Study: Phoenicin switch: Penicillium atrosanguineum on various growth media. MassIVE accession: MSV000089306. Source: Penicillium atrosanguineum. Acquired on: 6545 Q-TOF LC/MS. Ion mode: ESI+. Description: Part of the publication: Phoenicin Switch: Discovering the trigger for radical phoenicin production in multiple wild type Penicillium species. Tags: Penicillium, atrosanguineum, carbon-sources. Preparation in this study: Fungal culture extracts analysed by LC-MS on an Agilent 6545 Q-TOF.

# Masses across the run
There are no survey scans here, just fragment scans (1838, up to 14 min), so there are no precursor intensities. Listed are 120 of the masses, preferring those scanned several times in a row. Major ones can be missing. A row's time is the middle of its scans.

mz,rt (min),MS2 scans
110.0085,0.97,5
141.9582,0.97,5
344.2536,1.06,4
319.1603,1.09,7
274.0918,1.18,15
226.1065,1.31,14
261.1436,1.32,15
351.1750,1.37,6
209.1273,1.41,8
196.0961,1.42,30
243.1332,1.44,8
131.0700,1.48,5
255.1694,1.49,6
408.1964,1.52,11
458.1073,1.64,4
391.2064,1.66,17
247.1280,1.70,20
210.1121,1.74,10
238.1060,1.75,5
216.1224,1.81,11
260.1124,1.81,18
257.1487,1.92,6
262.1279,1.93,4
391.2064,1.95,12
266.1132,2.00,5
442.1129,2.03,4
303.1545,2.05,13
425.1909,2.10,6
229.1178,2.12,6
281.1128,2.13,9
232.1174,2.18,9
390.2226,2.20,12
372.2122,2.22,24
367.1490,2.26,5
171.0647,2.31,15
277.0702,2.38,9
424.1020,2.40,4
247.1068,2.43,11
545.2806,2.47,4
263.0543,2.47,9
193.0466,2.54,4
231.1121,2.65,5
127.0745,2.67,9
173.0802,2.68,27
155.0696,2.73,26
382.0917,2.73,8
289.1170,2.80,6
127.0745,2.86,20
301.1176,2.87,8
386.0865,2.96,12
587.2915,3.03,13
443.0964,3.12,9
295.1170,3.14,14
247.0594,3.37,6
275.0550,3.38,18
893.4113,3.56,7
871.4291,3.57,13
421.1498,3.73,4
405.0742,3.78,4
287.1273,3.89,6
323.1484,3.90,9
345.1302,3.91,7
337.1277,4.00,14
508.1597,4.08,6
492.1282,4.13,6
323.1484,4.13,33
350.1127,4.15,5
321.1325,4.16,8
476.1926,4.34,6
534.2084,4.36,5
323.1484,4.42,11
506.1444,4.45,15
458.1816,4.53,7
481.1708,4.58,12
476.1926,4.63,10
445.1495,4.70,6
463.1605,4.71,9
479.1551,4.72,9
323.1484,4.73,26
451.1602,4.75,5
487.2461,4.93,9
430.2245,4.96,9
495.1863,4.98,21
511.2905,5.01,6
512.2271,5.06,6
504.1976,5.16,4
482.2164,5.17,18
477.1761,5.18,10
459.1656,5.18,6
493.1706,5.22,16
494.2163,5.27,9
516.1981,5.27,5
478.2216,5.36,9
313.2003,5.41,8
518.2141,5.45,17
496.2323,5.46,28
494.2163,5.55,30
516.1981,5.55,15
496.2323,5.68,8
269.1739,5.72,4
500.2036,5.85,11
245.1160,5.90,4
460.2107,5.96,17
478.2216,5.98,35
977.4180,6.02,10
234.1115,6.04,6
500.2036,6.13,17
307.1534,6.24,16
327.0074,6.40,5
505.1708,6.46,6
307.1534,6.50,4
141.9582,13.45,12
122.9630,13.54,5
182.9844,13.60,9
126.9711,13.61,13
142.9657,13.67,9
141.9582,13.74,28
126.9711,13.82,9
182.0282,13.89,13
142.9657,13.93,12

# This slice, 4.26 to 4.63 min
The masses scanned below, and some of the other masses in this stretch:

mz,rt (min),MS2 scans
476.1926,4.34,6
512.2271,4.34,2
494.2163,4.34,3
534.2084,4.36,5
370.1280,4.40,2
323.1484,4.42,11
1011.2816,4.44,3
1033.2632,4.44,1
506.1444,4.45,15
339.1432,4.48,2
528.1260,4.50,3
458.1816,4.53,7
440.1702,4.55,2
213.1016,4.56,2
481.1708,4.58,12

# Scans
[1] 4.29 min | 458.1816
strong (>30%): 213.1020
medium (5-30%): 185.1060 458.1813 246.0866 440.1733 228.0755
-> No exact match. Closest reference: BRD-K35234321-001-01-9, CC1C(=O)N2c3ccccc3C3(O)CC4C(=O)NC(C)(c5nc6ccccc6c(=O)n54)N1C23 ([M+H]+ 444.1666), shifted by +14.0157 (+CH2). Formula C25H23N5O4, [M+H]+. The formula is firmer than the structure.
Peaks:
- 458.1813 C25H24N5O4+ (precursor)
- 440.1733 C25H22N5O3+
- 246.0866 C12H12N3O3+
- 228.0755 C12H10N3O2+
- 213.1020 C13H13N2O+
- 185.1060 C12H13N2+

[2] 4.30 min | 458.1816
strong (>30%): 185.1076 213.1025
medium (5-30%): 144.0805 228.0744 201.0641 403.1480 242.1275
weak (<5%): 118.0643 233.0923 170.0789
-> C25H24N5O4+; most likely C25H23N5O4 as [M+H]+. No structure assigned.
Structure candidates for C25H23N5O4 [M+H]+, most likely first:
- CC1(C)NC2N(C1=O)c1ccccc1C21CC2C(=O)NC(C)(O1)c1nc3ccccc3c(=O)n12 (0.07)
- C=C1NC(=O)C(CC2(O)c3ccccc3N3C(=O)C(C)(C)NC32)n2c1nc1ccccc1c2=O (in silico) (0.04)
- CC1NC(=O)C2(CC3(O2)c2ccccc2N2C(=O)C(C)(C)NC23)n2c1nc1ccccc1c2=O (0.03)
- not listed (0.86)
Peaks:
- 242.1275 C14H16N3O+
- 233.0923 C12H13N2O3+
- 213.1025 C13H13N2O+
- 185.1076 C12H13N2+
- 144.0805 C10H10N+
- 118.0643 C8H8N+

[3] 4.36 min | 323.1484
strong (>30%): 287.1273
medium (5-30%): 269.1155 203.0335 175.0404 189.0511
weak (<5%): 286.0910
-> C17H23O6+; most likely C17H22O6 as [M+H]+. No structure assigned. This scan alone may not settle the call.
Peaks:
- 287.1273 C17H19O4+
- 269.1155 C17H17O3+

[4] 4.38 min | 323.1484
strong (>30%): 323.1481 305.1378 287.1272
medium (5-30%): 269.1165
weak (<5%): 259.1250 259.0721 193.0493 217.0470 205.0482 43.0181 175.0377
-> C17H23O6+; most likely C17H22O6 as [M+H]+. No structure assigned.
Peaks:
- 323.1481 C17H23O6+ (precursor)
- 305.1378 C17H21O5+
- 287.1272 C17H19O4+
- 269.1165 C17H17O3+
- 205.0482 C11H9O4+
- 193.0493 C10H9O4+
- 175.0377 C10H7O3+
- 43.0181 C2H3O+

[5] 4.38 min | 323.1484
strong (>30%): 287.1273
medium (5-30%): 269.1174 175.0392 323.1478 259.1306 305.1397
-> C17H23O6+; most likely C17H22O6 as [M+H]+. No structure assigned.
Peaks:
- 323.1478 C17H23O6+ (precursor)
- 305.1397 C17H21O5+
- 287.1273 C17H19O4+
- 269.1174 C17H17O3+
- 175.0392 C10H7O3+

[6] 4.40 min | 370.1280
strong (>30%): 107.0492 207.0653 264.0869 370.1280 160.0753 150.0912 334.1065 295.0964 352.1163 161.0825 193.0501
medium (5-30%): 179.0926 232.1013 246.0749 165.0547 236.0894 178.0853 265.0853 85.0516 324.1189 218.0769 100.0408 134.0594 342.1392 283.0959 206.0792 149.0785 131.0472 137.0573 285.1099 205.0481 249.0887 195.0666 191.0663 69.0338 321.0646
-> C20H20NO6+; most likely C20H19NO6 as [M+H]+. No structure assigned.
Peaks:
- 370.1280 C20H20NO6+ (precursor)
- 352.1163 C20H18NO5+
- 334.1065 C20H16NO4+
- 295.0964 C18H15O4+
- 283.0959 C17H15O4+
- 265.0853 C17H13O3+
- 264.0869 C13H14NO5+
- 246.0749 C13H12NO4+
- 207.0653 C11H11O4+
- 205.0481 C11H9O4+
- 193.0501 C10H9O4+
- 178.0853 C10H12NO2+
- 165.0547 C9H9O3+
- 161.0825 C10H11NO+•
- 160.0753 C10H10NO+
- 150.0912 C9H12NO+
- 134.0594 C8H8NO+
- 107.0492 C7H7O+
- 69.0338 C4H5O+

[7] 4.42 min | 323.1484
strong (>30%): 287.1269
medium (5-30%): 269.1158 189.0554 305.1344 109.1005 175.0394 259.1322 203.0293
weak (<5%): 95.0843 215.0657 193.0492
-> C17H23O6+; most likely C17H22O6 as [M+H]+. No structure assigned.
Peaks:
- 287.1269 C17H19O4+
- 269.1158 C17H17O3+
- 259.1322 C16H19O3+
- 193.0492 C10H9O4+
- 189.0554 C11H9O3+
- 175.0394 C10H7O3+
- 109.1005 C8H13+

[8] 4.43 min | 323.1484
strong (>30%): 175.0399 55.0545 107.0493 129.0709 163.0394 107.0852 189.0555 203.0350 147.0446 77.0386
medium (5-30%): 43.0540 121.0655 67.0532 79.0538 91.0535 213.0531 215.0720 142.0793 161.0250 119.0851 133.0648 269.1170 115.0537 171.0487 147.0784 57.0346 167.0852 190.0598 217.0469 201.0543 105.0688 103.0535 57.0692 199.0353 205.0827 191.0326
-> C17H23O6+; most likely C17H22O6 as [M+H]+. No structure assigned.
Peaks:
- 269.1170 C17H17O3+
- 191.0326 C10H7O4+
- 189.0555 C11H9O3+
- 175.0399 C10H7O3+
- 167.0852 C13H11+
- 163.0394 C9H7O3+
- 147.0446 C9H7O2+
- 133.0648 C9H9O+
- 121.0655 C8H9O+
- 119.0851 C9H11+
- 115.0537 C9H7+
- 107.0852 C8H11+
- 107.0493 C7H7O+
- 105.0688 C8H9+
- 103.0535 C8H7+
- 91.0535 C7H7+
- 79.0538 C6H7+
- 77.0386 C6H5+
- 67.0532 C5H7+
- 57.0692 C4H9+
- 55.0545 C4H7+
- 43.0540 C3H7+

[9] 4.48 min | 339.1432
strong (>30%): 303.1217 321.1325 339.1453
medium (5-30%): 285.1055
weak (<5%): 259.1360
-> C17H23O7+; most likely C17H22O7 as [M+H]+. No structure assigned.
Peaks:
- 339.1453 C17H23O7+ (precursor)
- 321.1325 C17H21O6+
- 303.1217 C17H19O5+

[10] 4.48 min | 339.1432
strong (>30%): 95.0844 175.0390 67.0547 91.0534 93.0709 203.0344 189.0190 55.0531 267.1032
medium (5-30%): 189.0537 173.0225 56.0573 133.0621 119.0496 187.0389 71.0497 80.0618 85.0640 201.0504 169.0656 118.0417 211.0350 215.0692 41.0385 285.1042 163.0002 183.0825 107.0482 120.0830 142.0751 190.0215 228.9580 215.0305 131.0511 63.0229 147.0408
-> Ion formula probably C17H23O7+.
Peaks:
- 267.1032 C17H15O3+
- 189.0537 C11H9O3+
- 175.0390 C10H7O3+
- 169.0656 C12H9O+
- 119.0496 C8H7O+
- 118.0417 C8H6O+•
- 107.0482 C7H7O+
- 95.0844 C7H11+
- 93.0709 C7H9+
- 91.0534 C7H7+
- 85.0640 C5H9O+
- 71.0497 C4H7O+
- 67.0547 C5H7+
- 63.0229 C5H3+
- 55.0531 C4H7+
- 41.0385 C3H5+

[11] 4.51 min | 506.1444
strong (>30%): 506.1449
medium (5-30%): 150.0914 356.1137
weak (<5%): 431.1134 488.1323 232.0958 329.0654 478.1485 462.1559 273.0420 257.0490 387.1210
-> Losses from the precursor: C2H5NO2 to 431.1134. Candidate ion formulas, none certain: C27H24NO9+ 0.73; C22H29NNaO9S+ 0.26. Assuming C27H24NO9+: peaks explained: 488.1323 C27H22NO8+, 478.1485 C26H24NO8+, 462.1559 C26H24NO7+, 431.1134 C25H19O7+, 387.1210 C24H19O5+, 356.1137 C19H18NO6+, 329.0654 C17H13O7+, 232.0958 C13H14NO3+, 150.0914 C9H12NO+. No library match.

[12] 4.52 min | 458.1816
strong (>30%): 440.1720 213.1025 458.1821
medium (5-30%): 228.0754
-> Ion formula C25H24N5O4+; adduct and structure open. Likely class: Diazanaphthalenes.
Peaks:
- 458.1821 C25H24N5O4+ (precursor)
- 440.1720 C25H22N5O3+
- 228.0754 C12H10N3O2+
- 213.1025 C13H13N2O+

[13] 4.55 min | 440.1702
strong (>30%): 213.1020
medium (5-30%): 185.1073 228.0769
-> This mass peaks at the same time as that of scan 1, and together they fit one molecule, C25H23N5O4, as [M+H]+ there and [M+H-H2O]+ here. So this ion is probably C25H22N5O3+.
Peaks:
- 228.0769 C12H10N3O2+
- 213.1020 C13H13N2O+
- 185.1073 C12H13N2+

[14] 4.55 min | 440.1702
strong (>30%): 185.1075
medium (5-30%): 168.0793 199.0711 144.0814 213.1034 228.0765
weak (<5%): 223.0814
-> This mass peaks at the same time as that of scan 1, and together they fit one molecule, C25H23N5O4, as [M+H]+ there and [M+H-H2O]+ here. The ion is then C25H22N5O3+.
Peaks:
- 228.0765 C12H10N3O2+
- 213.1034 C13H13N2O+
- 185.1075 C12H13N2+
- 144.0814 C10H10N+

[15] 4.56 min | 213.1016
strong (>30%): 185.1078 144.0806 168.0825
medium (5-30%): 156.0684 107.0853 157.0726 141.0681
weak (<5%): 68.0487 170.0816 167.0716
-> Ion formula C13H13N2O+; adduct and structure open.
Peaks:
- 185.1078 C12H13N2+
- 144.0806 C10H10N+
- 68.0487 C4H6N+

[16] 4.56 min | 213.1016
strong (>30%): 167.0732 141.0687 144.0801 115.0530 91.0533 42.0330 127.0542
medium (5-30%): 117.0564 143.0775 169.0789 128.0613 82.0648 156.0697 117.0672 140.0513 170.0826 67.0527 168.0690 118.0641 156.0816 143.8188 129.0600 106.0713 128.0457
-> C13H13N2O+; most likely C13H12N2O as [M+H]+. No structure assigned.
Peaks:
- 170.0826 C11H10N2+•
- 168.0690 C11H8N2+•
- 167.0732 C12H9N+•
- 156.0816 C11H10N+
- 144.0801 C10H10N+
- 141.0687 C11H9+
- 128.0613 C10H8+•
- 127.0542 C10H7+
- 118.0641 C8H8N+
- 117.0564 C8H7N+•
- 91.0533 C7H7+
- 82.0648 C5H8N+
- 42.0330 C2H4N+

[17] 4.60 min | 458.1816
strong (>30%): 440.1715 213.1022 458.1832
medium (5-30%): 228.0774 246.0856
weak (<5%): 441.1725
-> Ion formula C25H24N5O4+; adduct and structure open.
Peaks:
- 458.1832 C25H24N5O4+ (precursor)
- 440.1715 C25H22N5O3+
- 246.0856 C12H12N3O3+
- 228.0774 C12H10N3O2+
- 213.1022 C13H13N2O+

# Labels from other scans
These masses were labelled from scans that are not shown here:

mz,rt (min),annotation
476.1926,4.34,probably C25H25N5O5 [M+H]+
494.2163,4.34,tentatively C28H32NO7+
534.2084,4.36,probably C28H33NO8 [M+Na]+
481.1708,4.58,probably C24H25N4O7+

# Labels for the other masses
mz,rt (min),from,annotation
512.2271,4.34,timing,probably [M+H]+ of the molecule that gives 534.2084 (C28H33NO8)
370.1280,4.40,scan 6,probably C20H19NO6 [M+H]+
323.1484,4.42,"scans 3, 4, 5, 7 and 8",probably C17H22O6 [M+H]+
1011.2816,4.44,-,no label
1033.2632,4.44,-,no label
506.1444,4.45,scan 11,no label
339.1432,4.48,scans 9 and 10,probably C17H22O7 [M+H]+
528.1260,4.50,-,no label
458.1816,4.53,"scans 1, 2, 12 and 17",probably C25H23N5O4 [M+H]+
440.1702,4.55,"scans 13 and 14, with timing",probably [M+H-H2O]+ of the molecule that gives 458.1816 (C25H23N5O4)
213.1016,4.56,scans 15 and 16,probably C13H12N2O [M+H]+

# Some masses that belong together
- At 4.36 min, 2 masses probably come from one molecule, C28H33NO8: 534.2084 [M+Na]+ and 512.2271 [M+H]+.
- At 4.53 min, 2 masses probably come from one molecule, C25H23N5O4: 458.1816 [M+H]+ and 440.1702 [M+H-H2O]+.